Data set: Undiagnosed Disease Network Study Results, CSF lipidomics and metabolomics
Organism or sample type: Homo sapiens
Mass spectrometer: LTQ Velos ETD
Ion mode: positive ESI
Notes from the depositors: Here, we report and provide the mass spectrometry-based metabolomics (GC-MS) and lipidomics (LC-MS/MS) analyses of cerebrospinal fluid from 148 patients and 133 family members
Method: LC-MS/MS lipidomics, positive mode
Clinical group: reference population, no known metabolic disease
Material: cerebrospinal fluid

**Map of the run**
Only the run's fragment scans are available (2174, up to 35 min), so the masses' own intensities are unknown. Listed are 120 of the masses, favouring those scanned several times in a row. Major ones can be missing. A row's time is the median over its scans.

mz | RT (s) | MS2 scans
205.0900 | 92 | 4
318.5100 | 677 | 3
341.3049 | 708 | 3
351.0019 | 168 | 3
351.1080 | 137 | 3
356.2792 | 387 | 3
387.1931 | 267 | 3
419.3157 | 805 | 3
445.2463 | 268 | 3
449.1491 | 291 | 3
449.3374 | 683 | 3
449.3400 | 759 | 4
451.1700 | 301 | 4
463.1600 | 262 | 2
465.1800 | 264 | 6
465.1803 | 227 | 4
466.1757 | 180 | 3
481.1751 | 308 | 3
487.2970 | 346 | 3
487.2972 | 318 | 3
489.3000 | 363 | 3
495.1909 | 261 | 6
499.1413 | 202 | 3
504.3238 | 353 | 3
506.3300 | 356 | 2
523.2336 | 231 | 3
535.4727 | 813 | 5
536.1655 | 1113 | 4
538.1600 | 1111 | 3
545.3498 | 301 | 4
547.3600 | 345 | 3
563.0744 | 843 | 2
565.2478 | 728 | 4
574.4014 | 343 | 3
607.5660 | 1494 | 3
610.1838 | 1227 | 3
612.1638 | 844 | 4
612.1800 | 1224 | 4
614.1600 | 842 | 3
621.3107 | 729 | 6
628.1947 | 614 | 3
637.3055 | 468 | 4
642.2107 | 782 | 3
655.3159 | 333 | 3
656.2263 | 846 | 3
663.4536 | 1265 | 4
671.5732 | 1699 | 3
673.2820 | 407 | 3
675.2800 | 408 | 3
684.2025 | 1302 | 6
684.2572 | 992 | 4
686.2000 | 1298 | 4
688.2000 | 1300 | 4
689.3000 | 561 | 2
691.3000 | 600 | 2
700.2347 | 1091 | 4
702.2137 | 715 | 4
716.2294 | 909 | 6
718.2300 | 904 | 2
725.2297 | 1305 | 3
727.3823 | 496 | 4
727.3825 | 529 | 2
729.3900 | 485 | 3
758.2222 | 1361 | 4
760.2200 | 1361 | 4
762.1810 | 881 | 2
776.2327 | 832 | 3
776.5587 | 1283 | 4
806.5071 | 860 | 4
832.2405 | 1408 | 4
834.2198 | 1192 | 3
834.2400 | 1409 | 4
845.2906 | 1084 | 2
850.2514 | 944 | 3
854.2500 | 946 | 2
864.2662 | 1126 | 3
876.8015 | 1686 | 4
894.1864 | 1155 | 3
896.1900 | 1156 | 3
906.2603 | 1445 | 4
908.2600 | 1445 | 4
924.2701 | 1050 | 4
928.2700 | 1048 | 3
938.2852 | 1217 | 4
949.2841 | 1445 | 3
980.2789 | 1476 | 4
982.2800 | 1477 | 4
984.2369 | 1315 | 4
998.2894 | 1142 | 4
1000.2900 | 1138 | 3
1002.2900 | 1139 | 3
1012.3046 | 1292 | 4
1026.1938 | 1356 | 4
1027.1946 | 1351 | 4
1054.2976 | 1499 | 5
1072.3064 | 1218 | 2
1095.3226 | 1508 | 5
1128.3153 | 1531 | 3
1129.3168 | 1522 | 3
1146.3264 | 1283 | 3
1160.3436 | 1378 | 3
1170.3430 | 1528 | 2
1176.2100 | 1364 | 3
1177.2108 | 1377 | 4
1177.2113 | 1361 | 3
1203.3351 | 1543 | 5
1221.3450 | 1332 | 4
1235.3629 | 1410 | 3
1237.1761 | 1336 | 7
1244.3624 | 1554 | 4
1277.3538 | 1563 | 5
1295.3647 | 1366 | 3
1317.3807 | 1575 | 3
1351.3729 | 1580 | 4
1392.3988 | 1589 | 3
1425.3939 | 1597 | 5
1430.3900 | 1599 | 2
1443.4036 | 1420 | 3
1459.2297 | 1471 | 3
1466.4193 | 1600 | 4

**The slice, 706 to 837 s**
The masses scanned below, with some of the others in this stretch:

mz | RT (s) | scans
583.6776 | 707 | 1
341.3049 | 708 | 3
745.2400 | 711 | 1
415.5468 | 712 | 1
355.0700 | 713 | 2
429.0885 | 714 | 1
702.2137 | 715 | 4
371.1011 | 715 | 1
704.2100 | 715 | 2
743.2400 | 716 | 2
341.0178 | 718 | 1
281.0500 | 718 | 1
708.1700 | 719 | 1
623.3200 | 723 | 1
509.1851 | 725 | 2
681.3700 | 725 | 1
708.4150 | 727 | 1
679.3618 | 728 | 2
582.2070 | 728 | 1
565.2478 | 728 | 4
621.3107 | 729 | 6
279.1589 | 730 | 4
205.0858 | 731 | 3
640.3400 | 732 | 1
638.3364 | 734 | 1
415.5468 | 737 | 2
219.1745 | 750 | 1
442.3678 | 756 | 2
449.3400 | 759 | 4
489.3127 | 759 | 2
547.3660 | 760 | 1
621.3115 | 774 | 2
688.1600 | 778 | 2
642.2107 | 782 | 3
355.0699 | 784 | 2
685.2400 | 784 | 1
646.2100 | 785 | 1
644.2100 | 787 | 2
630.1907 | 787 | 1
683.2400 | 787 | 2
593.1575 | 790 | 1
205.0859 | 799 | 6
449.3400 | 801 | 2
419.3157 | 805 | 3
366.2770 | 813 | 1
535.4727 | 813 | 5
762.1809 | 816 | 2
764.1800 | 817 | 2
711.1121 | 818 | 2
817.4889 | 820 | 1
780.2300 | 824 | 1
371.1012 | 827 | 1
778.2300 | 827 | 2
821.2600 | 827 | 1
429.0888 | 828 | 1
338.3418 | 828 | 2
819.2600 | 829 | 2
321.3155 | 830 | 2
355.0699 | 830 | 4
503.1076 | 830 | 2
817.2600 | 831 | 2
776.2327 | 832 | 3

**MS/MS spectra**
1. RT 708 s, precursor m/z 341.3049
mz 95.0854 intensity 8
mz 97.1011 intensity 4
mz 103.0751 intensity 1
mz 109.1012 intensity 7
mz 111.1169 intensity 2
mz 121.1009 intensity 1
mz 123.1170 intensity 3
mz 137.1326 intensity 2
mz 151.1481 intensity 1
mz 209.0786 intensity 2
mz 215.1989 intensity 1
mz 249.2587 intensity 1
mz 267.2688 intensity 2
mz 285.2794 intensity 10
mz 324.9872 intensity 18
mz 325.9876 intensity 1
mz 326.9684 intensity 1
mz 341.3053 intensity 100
Ion formula C21H41O3+; adduct and structure open. Class: Glycerolipids.
Assigned peaks: 95.0854 C7H11+; 97.1011 C7H13+; 103.0751 C5H11O2+; 109.1012 C8H13+; 111.1169 C8H15+; 123.1170 C9H15+; 137.1326 C10H17+; 151.1481 C11H19+; 249.2587 C18H33+ (loss of C3H8O3); 267.2688 C18H35O+ (loss of C3H6O2); 285.2794 C18H37O2+ (loss of C3H4O); 341.3053 precursor

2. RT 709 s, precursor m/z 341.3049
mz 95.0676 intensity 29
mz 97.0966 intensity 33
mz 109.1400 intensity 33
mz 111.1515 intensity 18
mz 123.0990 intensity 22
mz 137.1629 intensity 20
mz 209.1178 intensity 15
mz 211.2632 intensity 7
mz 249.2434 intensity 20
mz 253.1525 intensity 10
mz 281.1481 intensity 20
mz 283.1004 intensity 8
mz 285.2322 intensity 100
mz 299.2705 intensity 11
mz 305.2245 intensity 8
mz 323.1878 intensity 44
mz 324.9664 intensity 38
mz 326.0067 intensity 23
Ion formula C21H41O3+; adduct and structure open. This scan alone may not settle the call.

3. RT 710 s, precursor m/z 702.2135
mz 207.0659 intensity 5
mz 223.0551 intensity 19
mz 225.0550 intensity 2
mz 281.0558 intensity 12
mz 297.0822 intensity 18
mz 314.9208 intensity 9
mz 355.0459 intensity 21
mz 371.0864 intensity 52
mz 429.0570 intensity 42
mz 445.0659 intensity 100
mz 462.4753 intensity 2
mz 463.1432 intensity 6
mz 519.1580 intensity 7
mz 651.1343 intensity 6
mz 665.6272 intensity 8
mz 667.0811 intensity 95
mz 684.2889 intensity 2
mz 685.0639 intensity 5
Likely siloxane background ion. This scan alone may not settle the call.

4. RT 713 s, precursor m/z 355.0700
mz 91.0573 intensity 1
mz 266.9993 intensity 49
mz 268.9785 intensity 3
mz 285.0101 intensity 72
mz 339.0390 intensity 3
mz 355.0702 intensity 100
Likely siloxane background ion.

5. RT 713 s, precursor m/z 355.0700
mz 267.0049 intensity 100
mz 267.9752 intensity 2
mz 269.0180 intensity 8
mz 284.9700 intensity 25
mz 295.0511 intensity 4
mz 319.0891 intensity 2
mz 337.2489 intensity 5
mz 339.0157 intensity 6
Likely siloxane background ion. This scan alone may not settle the call.

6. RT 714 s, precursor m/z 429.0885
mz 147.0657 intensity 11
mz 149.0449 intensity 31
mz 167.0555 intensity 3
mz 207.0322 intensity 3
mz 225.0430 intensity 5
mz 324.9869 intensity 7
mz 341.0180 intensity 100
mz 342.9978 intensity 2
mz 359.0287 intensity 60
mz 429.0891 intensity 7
Likely siloxane background ion.

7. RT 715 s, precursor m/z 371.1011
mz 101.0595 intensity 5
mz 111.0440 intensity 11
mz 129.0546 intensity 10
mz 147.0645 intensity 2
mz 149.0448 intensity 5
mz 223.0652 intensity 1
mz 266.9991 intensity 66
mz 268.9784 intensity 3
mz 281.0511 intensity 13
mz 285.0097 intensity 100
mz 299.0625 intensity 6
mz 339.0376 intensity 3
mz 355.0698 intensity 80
Low-mass fragments fit 149.0448 C5H9O5+, 129.0546 C6H9O3+, 111.0440 C6H7O2+, 101.0595 C5H9O2+.

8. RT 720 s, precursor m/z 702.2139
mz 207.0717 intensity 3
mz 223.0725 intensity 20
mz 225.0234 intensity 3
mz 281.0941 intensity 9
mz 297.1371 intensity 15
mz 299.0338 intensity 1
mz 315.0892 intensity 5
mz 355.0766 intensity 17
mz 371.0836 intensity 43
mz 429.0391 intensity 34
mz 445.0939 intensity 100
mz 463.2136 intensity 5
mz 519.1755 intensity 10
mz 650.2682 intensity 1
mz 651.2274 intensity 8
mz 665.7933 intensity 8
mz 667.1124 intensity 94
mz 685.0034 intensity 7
Likely siloxane background ion. This scan alone may not settle the call.

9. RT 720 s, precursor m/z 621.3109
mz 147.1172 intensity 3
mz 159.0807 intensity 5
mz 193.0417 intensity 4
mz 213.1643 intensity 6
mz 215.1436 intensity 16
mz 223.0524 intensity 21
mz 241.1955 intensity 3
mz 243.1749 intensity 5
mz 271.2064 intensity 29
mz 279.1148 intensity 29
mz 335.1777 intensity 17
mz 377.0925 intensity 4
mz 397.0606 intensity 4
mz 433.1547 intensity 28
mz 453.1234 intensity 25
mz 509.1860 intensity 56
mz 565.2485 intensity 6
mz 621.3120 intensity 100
Ion C33H51O7P2+, likely [M+H]+ of C33H50O7P2; structure open. Class: Benzene and substituted derivatives.
Assigned peaks: 147.1172 C11H15+; 159.0807 C11H11O+; 213.1643 C16H21+; 215.1436 C15H19O+; 223.0524 C11H12O3P+; 241.1955 C18H25+; 243.1749 C17H23O+; 271.2064 C19H27O+; 279.1148 C15H20O3P+; 335.1777 C19H28O3P+; 377.0925 C15H23O7P2+; 397.0606 C17H19O7P2+; 433.1547 C19H31O7P2+; 453.1234 C21H27O7P2+; 509.1860 C25H35O7P2+; 565.2485 C29H43O7P2+ (loss of C4H8); 621.3120 precursor

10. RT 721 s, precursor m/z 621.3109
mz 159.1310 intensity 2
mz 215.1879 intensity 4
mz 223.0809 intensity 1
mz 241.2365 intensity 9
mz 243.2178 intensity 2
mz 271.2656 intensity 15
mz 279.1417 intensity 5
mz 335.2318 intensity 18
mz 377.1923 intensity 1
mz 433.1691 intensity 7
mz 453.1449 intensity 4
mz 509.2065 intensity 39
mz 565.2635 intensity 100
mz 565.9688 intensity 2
Ion formula C33H51O7P2+; adduct and structure open. This scan alone may not settle the call.

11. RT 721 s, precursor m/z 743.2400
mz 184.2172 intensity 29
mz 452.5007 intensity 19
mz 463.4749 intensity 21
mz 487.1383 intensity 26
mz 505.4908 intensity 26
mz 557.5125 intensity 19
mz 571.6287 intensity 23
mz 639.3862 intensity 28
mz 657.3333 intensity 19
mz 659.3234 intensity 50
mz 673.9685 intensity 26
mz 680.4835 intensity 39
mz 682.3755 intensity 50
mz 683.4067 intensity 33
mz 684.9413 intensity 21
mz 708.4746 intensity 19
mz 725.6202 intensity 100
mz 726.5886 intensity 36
Ion formula probably C33H43O19+. Much of the strong signal is not assigned to this ion.

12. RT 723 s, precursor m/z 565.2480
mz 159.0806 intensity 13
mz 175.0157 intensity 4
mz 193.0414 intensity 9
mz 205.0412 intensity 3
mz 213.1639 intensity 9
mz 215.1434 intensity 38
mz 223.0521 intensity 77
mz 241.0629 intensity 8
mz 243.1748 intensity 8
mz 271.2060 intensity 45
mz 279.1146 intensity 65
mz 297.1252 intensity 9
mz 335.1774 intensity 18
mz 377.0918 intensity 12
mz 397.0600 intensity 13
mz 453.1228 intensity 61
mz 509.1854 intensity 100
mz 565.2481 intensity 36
Ion formula probably C29H43O7P2+.
Assigned peaks: 159.0806 C11H11O+; 213.1639 C16H21+; 215.1434 C15H19O+; 223.0521 C11H12O3P+; 241.0629 C11H14O4P+; 243.1748 C17H23O+; 271.2060 C19H27O+; 279.1146 C15H20O3P+; 297.1252 C15H22O4P+; 335.1774 C19H28O3P+; 377.0918 C15H23O7P2+; 397.0600 C17H19O7P2+; 453.1228 C21H27O7P2+; 509.1854 C25H35O7P2+ (loss of C4H8); 565.2481 precursor

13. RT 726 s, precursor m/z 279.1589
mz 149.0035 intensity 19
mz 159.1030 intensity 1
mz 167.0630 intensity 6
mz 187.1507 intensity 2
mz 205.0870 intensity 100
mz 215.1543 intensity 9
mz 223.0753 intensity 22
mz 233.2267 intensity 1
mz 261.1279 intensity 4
Ion formula probably C16H23O4+.
Assigned peaks: 205.0870 C12H13O3+ (loss of C4H10O)

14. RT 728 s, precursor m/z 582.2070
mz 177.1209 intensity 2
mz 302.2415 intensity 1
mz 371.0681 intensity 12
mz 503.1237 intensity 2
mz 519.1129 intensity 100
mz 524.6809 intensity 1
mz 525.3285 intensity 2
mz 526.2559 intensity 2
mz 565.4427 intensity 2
Likely siloxane background ion. This scan alone may not settle the call.

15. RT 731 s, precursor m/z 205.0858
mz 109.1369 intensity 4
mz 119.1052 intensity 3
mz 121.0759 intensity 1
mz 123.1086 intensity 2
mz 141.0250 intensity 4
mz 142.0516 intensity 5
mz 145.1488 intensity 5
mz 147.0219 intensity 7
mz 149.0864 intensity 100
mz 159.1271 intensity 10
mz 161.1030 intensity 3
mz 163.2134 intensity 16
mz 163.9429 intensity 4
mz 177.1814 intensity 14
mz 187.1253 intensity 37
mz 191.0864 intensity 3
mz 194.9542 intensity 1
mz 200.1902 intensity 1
Ion formula probably C12H13O3+. This scan alone may not settle the call. Much of the strong signal is not assigned to this ion.

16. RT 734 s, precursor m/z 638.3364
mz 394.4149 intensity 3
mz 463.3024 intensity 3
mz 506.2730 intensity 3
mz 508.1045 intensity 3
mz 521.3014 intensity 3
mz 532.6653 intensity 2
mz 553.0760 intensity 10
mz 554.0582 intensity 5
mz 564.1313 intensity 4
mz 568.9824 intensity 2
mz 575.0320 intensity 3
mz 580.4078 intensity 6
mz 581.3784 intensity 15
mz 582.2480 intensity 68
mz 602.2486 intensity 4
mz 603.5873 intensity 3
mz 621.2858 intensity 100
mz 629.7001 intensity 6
Ion formula probably C33H54NO7P2+. This ion alone may not settle the call. Much of the strong signal is not assigned to this ion.

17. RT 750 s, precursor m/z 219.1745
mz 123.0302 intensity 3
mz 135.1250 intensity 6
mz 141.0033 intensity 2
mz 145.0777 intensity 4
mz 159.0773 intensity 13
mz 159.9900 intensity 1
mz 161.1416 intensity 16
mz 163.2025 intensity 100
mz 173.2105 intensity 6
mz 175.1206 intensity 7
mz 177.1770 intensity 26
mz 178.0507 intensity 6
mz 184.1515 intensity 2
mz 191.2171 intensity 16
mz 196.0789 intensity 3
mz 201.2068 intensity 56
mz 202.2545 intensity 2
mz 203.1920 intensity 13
Ion formula probably C15H23O+. This scan alone may not settle the call. Much of the strong signal is not assigned to this ion.

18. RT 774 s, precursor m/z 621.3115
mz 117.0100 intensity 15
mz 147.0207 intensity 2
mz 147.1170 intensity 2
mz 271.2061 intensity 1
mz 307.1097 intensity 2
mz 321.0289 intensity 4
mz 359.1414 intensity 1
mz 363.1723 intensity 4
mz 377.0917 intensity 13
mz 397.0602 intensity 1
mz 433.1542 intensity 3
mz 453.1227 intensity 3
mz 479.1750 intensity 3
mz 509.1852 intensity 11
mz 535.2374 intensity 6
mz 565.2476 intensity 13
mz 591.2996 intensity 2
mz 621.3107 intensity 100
Ion formula probably C33H51O7P2+. This scan alone may not settle the call.
Assigned peaks: 147.0207 C5H8O3P+; 147.1170 C11H15+; 271.2061 C19H27O+; 307.1097 C16H20O4P+; 321.0289 C11H15O7P2+; 359.1414 C20H24O4P+; 363.1723 C20H28O4P+; 377.0917 C15H23O7P2+; 397.0602 C17H19O7P2+; 433.1542 C19H31O7P2+; 453.1227 C21H27O7P2+; 479.1750 C24H33O6P2+; 509.1852 C25H35O7P2+; 535.2374 C28H41O6P2+ (loss of C5H10O); 565.2476 C29H43O7P2+ (loss of C4H8); 591.2996 C32H49O6P2+ (loss of CH2O); 621.3107 precursor
Chance of each structure for C33H50O7P2 [M+H]+: CC(C)(C)c1ccc(OP2OCC3(CO2)COP(=O)(Oc2ccc(C(C)(C)C)cc2C(C)(C)C)OC3)c(C(C)(C)C)c1: 0.22; none of these: 0.78

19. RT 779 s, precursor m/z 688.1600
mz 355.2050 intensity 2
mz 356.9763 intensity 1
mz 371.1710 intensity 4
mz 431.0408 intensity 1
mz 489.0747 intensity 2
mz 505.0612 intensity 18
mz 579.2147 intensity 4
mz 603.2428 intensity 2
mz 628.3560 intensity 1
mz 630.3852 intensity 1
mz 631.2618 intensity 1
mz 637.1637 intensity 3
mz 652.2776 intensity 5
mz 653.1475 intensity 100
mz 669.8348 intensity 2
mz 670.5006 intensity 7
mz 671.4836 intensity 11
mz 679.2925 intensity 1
Likely siloxane background ion. This scan alone may not settle the call.

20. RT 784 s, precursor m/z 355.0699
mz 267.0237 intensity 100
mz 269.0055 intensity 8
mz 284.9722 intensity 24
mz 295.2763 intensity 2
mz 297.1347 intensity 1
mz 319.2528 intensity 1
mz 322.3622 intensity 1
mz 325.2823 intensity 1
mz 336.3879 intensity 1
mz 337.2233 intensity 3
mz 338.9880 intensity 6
Likely siloxane background ion. This scan alone may not settle the call.

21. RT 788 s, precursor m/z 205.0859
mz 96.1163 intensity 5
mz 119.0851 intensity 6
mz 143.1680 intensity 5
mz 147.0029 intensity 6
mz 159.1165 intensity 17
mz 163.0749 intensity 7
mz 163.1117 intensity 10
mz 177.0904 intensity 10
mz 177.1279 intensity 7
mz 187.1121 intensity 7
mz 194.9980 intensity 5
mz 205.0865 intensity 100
Ion formula probably C12H13O3+. This scan alone may not settle the call.

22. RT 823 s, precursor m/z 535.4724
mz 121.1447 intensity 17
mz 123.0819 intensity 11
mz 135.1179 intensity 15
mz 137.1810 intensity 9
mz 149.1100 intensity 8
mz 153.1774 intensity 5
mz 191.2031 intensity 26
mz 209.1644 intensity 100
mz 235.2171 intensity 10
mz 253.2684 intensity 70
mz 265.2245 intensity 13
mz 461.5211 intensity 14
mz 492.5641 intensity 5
Ion formula C34H63O4+; adduct and structure open. This scan alone may not settle the call.

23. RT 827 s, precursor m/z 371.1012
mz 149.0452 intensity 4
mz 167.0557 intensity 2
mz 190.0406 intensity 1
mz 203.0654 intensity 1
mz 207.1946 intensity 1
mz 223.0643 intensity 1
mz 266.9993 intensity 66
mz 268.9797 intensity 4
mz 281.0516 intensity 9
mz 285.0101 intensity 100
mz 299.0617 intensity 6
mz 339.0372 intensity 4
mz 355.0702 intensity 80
Likely siloxane background ion. This scan alone may not settle the call.

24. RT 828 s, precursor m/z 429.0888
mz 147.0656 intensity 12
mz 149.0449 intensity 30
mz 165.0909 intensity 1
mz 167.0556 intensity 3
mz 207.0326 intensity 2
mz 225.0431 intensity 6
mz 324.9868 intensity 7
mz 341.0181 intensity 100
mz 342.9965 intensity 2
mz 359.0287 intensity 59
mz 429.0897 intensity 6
Likely siloxane background ion.

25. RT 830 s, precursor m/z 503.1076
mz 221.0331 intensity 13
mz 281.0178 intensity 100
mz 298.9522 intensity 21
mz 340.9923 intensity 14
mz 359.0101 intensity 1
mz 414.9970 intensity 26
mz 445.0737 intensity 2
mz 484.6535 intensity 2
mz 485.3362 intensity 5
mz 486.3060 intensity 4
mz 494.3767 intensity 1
Likely siloxane background ion. This scan alone may not settle the call.

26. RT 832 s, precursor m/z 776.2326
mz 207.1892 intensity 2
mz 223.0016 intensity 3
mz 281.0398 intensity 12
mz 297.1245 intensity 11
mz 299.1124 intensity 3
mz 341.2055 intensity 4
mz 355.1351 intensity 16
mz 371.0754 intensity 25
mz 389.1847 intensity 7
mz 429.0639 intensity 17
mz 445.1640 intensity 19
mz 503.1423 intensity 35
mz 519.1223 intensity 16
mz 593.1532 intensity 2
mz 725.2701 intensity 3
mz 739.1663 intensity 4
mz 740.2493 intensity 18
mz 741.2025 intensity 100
Likely siloxane background ion. This scan alone may not settle the call.

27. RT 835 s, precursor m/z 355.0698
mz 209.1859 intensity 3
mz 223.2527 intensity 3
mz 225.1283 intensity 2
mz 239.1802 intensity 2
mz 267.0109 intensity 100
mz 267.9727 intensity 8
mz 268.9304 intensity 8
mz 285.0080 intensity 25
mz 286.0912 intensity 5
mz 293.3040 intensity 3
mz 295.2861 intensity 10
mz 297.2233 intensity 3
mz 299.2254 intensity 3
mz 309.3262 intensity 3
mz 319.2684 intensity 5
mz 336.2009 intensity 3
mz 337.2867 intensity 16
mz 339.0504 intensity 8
Likely siloxane background ion. This scan alone may not settle the call.

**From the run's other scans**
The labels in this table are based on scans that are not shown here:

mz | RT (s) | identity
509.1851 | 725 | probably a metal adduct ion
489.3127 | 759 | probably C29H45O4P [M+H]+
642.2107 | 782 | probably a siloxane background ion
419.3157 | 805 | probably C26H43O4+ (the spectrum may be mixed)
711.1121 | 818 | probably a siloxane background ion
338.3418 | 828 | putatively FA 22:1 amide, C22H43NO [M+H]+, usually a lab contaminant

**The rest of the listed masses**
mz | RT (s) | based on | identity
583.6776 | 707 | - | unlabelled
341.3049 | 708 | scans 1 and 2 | C21H41O3+
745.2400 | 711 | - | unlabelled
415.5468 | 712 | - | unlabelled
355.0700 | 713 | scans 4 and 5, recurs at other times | probably a siloxane background ion (perhaps background, or a peak's tail)
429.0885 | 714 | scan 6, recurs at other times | probably a siloxane background ion (perhaps background, or a peak's tail)
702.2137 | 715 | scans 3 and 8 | probably a siloxane background ion
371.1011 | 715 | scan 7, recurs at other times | unlabelled (perhaps background, or a peak's tail)
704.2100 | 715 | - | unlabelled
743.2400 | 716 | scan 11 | tentatively C33H43O19+ (the spectrum may be mixed)
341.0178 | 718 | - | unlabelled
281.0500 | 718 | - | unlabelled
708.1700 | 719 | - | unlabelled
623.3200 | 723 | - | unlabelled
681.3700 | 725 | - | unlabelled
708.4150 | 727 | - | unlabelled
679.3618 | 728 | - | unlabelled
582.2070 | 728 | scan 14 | probably a siloxane background ion
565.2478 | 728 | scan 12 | tentatively C29H43O7P2+
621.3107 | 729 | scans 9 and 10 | probably C33H50O7P2 [M+H]+
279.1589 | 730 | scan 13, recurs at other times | tentatively C16H23O4+ (perhaps background, or a peak's tail)
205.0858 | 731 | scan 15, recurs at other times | tentatively C12H13O3+ (the spectrum may be mixed) (perhaps background, or a peak's tail)
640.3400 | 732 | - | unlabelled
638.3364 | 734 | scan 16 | tentatively C33H54NO7P2+ (the spectrum may be mixed)
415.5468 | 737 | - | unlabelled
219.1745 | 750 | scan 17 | tentatively C15H23O+ (the spectrum may be mixed)
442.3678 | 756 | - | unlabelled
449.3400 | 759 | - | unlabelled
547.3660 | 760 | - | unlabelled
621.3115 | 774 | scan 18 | tentatively C33H51O7P2+
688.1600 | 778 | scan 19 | probably a siloxane background ion
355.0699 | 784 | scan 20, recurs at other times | probably a siloxane background ion (perhaps background, or a peak's tail)
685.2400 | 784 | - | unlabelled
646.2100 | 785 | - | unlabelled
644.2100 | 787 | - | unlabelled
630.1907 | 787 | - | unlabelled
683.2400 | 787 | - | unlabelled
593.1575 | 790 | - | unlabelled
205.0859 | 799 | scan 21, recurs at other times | tentatively C12H13O3+ (perhaps background, or a peak's tail)
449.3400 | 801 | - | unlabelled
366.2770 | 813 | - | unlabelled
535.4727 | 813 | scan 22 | probably C34H63O4+
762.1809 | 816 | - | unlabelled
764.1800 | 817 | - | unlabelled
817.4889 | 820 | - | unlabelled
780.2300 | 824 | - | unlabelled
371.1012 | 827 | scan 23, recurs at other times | probably a siloxane background ion (perhaps background, or a peak's tail)
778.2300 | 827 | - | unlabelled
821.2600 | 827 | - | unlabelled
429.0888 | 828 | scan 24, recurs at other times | probably a siloxane background ion (perhaps background, or a peak's tail)
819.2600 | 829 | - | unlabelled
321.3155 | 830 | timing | probably [M+H-NH3]+ of the molecule that gives 338.3418 (putatively FA 22:1 amide), usually a lab contaminant
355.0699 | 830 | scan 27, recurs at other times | probably a siloxane background ion (perhaps background, or a peak's tail)
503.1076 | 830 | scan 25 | probably a siloxane background ion
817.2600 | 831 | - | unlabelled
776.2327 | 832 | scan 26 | probably a siloxane background ion

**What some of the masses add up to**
- At 828 s, 2 masses probably come from one molecule, putatively FA 22:1 amide (C22H43NO), usually a lab contaminant: 338.3418 [M+H]+ and 321.3155 [M+H-NH3]+.